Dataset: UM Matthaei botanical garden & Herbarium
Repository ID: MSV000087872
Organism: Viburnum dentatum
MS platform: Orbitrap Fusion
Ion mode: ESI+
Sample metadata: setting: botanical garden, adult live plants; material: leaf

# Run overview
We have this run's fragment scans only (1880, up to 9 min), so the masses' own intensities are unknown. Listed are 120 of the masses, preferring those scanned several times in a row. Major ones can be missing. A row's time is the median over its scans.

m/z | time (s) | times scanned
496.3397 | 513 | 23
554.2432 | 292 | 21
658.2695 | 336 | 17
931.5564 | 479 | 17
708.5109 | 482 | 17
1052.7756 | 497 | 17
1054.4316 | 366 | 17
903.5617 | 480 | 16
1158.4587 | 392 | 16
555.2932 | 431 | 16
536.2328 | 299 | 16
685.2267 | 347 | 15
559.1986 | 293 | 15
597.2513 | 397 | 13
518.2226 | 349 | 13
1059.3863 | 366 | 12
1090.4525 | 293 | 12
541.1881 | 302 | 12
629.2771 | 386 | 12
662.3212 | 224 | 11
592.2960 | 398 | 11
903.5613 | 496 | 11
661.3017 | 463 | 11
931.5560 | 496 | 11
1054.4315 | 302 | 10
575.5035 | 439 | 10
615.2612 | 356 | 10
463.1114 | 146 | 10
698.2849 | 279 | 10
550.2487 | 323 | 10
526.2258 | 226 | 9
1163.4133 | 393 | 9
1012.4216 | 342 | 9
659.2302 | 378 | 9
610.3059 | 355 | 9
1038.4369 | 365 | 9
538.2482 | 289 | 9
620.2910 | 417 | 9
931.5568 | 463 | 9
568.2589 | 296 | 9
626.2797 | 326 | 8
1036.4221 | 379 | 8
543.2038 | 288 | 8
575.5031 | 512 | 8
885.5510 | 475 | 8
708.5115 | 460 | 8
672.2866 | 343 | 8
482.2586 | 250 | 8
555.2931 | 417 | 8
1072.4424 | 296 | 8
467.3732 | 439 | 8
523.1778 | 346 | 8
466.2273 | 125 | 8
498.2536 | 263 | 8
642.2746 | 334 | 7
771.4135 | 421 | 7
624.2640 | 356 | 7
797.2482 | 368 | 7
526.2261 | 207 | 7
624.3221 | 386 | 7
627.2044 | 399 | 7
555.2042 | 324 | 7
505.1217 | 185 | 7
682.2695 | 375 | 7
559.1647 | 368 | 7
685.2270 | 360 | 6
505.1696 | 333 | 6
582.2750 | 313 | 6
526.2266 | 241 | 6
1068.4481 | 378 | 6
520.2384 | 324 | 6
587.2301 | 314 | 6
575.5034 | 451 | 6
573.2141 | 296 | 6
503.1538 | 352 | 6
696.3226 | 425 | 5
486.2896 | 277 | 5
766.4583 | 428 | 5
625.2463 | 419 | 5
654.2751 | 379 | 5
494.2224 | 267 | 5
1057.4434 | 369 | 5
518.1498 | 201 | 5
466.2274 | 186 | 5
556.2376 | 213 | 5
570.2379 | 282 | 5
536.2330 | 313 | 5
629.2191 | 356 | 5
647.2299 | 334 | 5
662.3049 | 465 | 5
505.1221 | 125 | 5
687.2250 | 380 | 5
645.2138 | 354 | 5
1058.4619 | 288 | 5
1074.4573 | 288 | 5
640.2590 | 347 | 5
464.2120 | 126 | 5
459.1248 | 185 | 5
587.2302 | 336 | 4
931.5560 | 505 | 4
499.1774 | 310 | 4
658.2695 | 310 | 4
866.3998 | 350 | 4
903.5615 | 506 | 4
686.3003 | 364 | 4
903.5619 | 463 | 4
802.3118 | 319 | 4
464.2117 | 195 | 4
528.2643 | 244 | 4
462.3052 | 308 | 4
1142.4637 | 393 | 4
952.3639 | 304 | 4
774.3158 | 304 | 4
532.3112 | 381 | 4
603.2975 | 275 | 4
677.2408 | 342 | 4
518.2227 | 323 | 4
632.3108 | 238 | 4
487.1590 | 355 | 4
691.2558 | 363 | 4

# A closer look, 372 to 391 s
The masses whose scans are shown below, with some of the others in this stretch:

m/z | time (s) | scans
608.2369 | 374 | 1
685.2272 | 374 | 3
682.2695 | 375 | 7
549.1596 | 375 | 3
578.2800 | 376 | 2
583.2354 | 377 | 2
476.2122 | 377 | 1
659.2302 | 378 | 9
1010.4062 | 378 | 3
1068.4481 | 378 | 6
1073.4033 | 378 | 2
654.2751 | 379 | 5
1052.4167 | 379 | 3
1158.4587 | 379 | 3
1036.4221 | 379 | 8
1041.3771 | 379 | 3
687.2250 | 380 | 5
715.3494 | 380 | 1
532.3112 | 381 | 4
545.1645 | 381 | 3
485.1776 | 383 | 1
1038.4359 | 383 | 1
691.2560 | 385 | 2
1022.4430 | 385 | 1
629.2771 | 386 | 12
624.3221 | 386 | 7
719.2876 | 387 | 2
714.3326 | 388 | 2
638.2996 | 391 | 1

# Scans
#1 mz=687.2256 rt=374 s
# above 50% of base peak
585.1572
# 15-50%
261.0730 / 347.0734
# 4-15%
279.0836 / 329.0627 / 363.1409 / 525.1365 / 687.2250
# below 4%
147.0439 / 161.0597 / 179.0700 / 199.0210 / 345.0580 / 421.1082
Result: C32H40NaO15+; most likely C32H40O15 as [M+Na]+. No structure assigned. Likely class: Prenol lipids.
Fragment ions: 261.0730 C12H14NaO5+ | 279.0836 C12H16NaO6+ | 329.0627 C15H14NaO7+ | 347.0734 C15H16NaO8+ | 363.1409 C17H24NaO7+ | 525.1365 C25H26NaO11+ | 585.1572 C27H30NaO13+ | 687.2250 C32H40NaO15+ (precursor)

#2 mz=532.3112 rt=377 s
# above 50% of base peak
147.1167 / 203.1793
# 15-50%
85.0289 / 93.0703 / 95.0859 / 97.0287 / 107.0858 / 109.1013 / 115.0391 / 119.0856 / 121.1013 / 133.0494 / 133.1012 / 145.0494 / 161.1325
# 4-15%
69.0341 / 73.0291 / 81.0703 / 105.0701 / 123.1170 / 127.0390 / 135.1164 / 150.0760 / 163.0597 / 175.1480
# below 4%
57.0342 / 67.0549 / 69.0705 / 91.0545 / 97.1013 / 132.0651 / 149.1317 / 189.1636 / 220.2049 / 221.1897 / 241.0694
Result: C26H46NO10+; most likely C26H42O10 as [M+NH4]+. No structure assigned. Likely class: Prenol lipids.
Fragment ions: 69.0341 C4H5O+ | 73.0291 C3H5O2+ | 81.0703 C6H9+ | 85.0289 C4H5O2+ | 93.0703 C7H9+ | 95.0859 C7H11+ | 97.0287 C5H5O2+ | 105.0701 C8H9+ | 107.0858 C8H11+ | 109.1013 C8H13+ | 115.0391 C5H7O3+ | 119.0856 C9H11+ | 121.1013 C9H13+ | 123.1170 C9H15+ | 127.0390 C6H7O3+ | 133.0494 C5H9O4+ | 133.1012 C10H13+ | 135.1164 C10H15+ | 145.0494 C6H9O4+ | 147.1167 C11H15+ | 150.0760 C5H12NO4+ | 161.1325 C12H17+ | 163.0597 C6H11O5+ | 175.1480 C13H19+ | 203.1793 C15H23+

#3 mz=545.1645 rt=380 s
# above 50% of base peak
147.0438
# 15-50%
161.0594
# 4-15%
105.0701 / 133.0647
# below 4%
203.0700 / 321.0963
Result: Composition C27H29O12+; not identified further.
Fragment ions: 105.0701 C8H9+ | 133.0647 C9H9O+ | 147.0438 C9H7O2+

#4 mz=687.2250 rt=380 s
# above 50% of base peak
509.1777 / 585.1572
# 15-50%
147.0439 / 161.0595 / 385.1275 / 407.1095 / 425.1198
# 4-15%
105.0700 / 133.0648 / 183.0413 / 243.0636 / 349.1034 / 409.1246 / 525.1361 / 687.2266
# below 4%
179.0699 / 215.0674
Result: Tentative composition C32H40NaO15+.
Fragment ions: 105.0700 C8H9+ | 133.0648 C9H9O+ | 147.0439 C9H7O2+ | 183.0413 C10H8NaO2+ | 243.0636 C12H12NaO4+ | 407.1095 C21H20NaO7+ | 425.1198 C21H22NaO8+ | 509.1777 C26H30NaO9+ | 525.1361 C25H26NaO11+ | 585.1572 C27H30NaO13+ | 687.2266 C32H40NaO15+ (precursor)

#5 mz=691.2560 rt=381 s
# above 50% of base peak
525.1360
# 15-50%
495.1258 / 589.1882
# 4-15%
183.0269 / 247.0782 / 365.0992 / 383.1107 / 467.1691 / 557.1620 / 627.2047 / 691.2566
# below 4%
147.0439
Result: C32H44NaO15+; most likely C32H44O15 as [M+Na]+. No structure assigned. Much of the strong signal is not assigned to this ion.

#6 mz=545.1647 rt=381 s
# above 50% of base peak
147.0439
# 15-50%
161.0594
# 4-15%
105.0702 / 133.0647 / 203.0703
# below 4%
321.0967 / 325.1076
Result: Composition C27H29O12+; not identified further.
Fragment ions: 105.0702 C8H9+ | 133.0647 C9H9O+ | 147.0439 C9H7O2+ | 203.0703 C12H11O3+

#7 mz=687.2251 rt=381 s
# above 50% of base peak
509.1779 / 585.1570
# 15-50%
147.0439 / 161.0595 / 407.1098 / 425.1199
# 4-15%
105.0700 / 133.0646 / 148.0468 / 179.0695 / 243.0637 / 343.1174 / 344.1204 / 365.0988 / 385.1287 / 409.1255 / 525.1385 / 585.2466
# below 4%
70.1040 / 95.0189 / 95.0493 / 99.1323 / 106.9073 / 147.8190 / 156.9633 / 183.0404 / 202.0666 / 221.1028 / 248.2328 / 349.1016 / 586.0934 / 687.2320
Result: Tentative composition C32H40NaO15+.
Fragment ions: 105.0700 C8H9+ | 133.0646 C9H9O+ | 147.0439 C9H7O2+ | 243.0637 C12H12NaO4+ | 343.1174 C19H19O6+ | 365.0988 C19H18NaO6+ | 385.1287 C21H21O7+ | 407.1098 C21H20NaO7+ | 409.1255 C21H22NaO7+ | 425.1199 C21H22NaO8+ | 509.1779 C26H30NaO9+ | 525.1385 C25H26NaO11+ | 585.1570 C27H30NaO13+ | 687.2320 C32H40NaO15+ (precursor)

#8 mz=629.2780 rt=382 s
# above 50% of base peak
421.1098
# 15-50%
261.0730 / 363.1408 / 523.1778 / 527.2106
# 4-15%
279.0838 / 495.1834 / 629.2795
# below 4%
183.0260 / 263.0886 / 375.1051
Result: C28H46NaO14+; most likely C28H46O14 as [M+Na]+. No structure assigned. Much of the strong signal is not assigned to this ion.

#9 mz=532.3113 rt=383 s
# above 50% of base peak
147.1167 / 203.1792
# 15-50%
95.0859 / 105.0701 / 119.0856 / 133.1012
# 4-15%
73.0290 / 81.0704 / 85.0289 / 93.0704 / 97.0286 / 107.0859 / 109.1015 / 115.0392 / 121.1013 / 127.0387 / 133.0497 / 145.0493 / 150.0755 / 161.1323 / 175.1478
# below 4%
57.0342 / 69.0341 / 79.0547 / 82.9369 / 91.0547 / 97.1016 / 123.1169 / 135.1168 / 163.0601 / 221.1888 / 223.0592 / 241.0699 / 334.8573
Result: C26H46NO10+; most likely C26H42O10 as [M+NH4]+. No structure assigned. Likely class: Prenol lipids.
Fragment ions: 73.0290 C3H5O2+ | 81.0704 C6H9+ | 85.0289 C4H5O2+ | 93.0704 C7H9+ | 95.0859 C7H11+ | 97.0286 C5H5O2+ | 105.0701 C8H9+ | 107.0859 C8H11+ | 109.1015 C8H13+ | 115.0392 C5H7O3+ | 119.0856 C9H11+ | 121.1013 C9H13+ | 127.0387 C6H7O3+ | 133.0497 C5H9O4+ | 133.1012 C10H13+ | 145.0493 C6H9O4+ | 147.1167 C11H15+ | 150.0755 C5H12NO4+ | 161.1323 C12H17+ | 175.1478 C13H19+ | 203.1792 C15H23+

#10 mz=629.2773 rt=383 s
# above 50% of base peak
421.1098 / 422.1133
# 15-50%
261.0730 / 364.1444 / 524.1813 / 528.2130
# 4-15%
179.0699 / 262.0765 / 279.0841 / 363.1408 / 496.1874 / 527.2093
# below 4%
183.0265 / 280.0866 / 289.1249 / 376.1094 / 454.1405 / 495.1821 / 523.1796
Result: Tentative composition C28H46NaO14+. This scan alone may not settle the call. Much of the strong signal is not assigned to this ion.

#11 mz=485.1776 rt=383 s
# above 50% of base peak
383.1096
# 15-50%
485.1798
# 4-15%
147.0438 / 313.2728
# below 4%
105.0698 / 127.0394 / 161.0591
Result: C24H30NaO9+; most likely C24H30O9 as [M+Na]+. No structure assigned. Likely class: Cinnamic acids and derivatives.
Candidates for C24H30O9 [M+Na]+, with the chance of each: 0.26 luzonoid B, CC(C)CC(=O)OC1OC=C(CO)C2CC(OC(=O)C=Cc3ccc(O)cc3)C(O)(CO)C12 | 0.16 luzonoid C, CC(C)CC(=O)OC1OC=C(CO)C2CC(O)C(O)(COC(=O)C=Cc3ccc(O)cc3)C12 | 0.58 not listed
Fragment ions: 147.0438 C9H7O2+ | 383.1096 C19H20NaO7+ | 485.1798 C24H30NaO9+ (precursor)

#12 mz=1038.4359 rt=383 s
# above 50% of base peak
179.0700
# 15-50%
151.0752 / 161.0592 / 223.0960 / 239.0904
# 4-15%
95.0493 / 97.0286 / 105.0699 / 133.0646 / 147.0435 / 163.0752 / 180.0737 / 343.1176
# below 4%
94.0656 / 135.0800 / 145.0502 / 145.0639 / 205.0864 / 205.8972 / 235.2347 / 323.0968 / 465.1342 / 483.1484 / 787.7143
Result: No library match. Formula: undetermined. By mass alone: 105.0699 C8H9+, 95.0493 C6H7O+.

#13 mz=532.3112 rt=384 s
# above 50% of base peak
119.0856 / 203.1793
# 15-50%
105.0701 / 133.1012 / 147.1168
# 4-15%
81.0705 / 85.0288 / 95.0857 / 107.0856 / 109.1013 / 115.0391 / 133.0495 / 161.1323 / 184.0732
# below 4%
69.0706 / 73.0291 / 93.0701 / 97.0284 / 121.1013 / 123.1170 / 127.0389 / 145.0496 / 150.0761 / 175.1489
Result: C26H46NO10+; most likely C26H42O10 as [M+NH4]+. No structure assigned. Likely class: Prenol lipids.
Fragment ions: 81.0705 C6H9+ | 85.0288 C4H5O2+ | 95.0857 C7H11+ | 105.0701 C8H9+ | 107.0856 C8H11+ | 109.1013 C8H13+ | 115.0391 C5H7O3+ | 119.0856 C9H11+ | 133.0495 C5H9O4+ | 133.1012 C10H13+ | 147.1168 C11H15+ | 161.1323 C12H17+ | 203.1793 C15H23+

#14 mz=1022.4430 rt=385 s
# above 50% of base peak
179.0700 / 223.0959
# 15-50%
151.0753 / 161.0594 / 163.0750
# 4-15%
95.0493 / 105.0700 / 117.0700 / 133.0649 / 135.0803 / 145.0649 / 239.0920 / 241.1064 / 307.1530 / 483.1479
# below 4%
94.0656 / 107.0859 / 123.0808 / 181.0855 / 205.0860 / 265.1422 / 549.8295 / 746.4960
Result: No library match. Formula: undetermined. By mass alone: 135.0803 C9H11O+, 105.0700 C8H9+.

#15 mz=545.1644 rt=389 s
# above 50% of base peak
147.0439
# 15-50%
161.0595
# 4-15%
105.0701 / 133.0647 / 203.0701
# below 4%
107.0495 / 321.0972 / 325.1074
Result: Composition C27H29O12+; not identified further.
Fragment ions: 105.0701 C8H9+ | 133.0647 C9H9O+ | 147.0439 C9H7O2+ | 203.0701 C12H11O3+

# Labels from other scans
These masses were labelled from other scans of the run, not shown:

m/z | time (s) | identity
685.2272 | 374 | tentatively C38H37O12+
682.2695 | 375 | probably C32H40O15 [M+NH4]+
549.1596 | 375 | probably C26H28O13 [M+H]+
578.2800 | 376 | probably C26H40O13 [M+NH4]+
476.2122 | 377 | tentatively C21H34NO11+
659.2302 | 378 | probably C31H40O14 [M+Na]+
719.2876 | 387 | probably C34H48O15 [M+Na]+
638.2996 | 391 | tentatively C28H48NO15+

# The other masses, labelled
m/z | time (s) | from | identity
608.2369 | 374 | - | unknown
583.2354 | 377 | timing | probably [M+Na]+ of the molecule that gives 578.2800 (C26H40O13)
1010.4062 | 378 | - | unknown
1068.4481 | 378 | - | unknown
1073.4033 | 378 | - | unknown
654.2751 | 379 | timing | probably [M+NH4]+ of the molecule that gives 659.2302 (C31H40O14)
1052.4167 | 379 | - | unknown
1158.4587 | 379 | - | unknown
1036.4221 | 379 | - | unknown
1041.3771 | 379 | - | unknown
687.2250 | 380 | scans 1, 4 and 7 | probably C32H40O15 [M+Na]+
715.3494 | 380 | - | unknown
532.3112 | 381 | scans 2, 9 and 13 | probably C26H42O10 [M+NH4]+
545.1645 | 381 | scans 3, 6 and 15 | C27H29O12+
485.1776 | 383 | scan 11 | probably C24H30O9 [M+Na]+
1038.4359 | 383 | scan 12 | unknown
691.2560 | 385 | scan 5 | probably C32H44O15 [M+Na]+ (the spectrum may be mixed)
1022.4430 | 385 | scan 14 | unknown
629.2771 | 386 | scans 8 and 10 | probably C28H46O14 [M+Na]+ (the spectrum may be mixed)
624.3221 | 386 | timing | probably [M+NH4]+ of the molecule that gives 629.2771 (C28H46O14)
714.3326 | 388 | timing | probably [M+NH4]+ of the molecule that gives 719.2876 (C34H48O15)

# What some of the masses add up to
- At 376 s, 2 masses probably come from one molecule, C26H40O13: 578.2800 [M+NH4]+ and 583.2354 [M+Na]+.
- At 378 s, 2 masses probably come from one molecule, C31H40O14: 659.2302 [M+Na]+ and 654.2751 [M+NH4]+.
- At 386 s, 2 masses probably come from one molecule, C28H46O14: 629.2771 [M+Na]+ and 624.3221 [M+NH4]+.
- At 387 s, 2 masses probably come from one molecule, C34H48O15: 719.2876 [M+Na]+ and 714.3326 [M+NH4]+.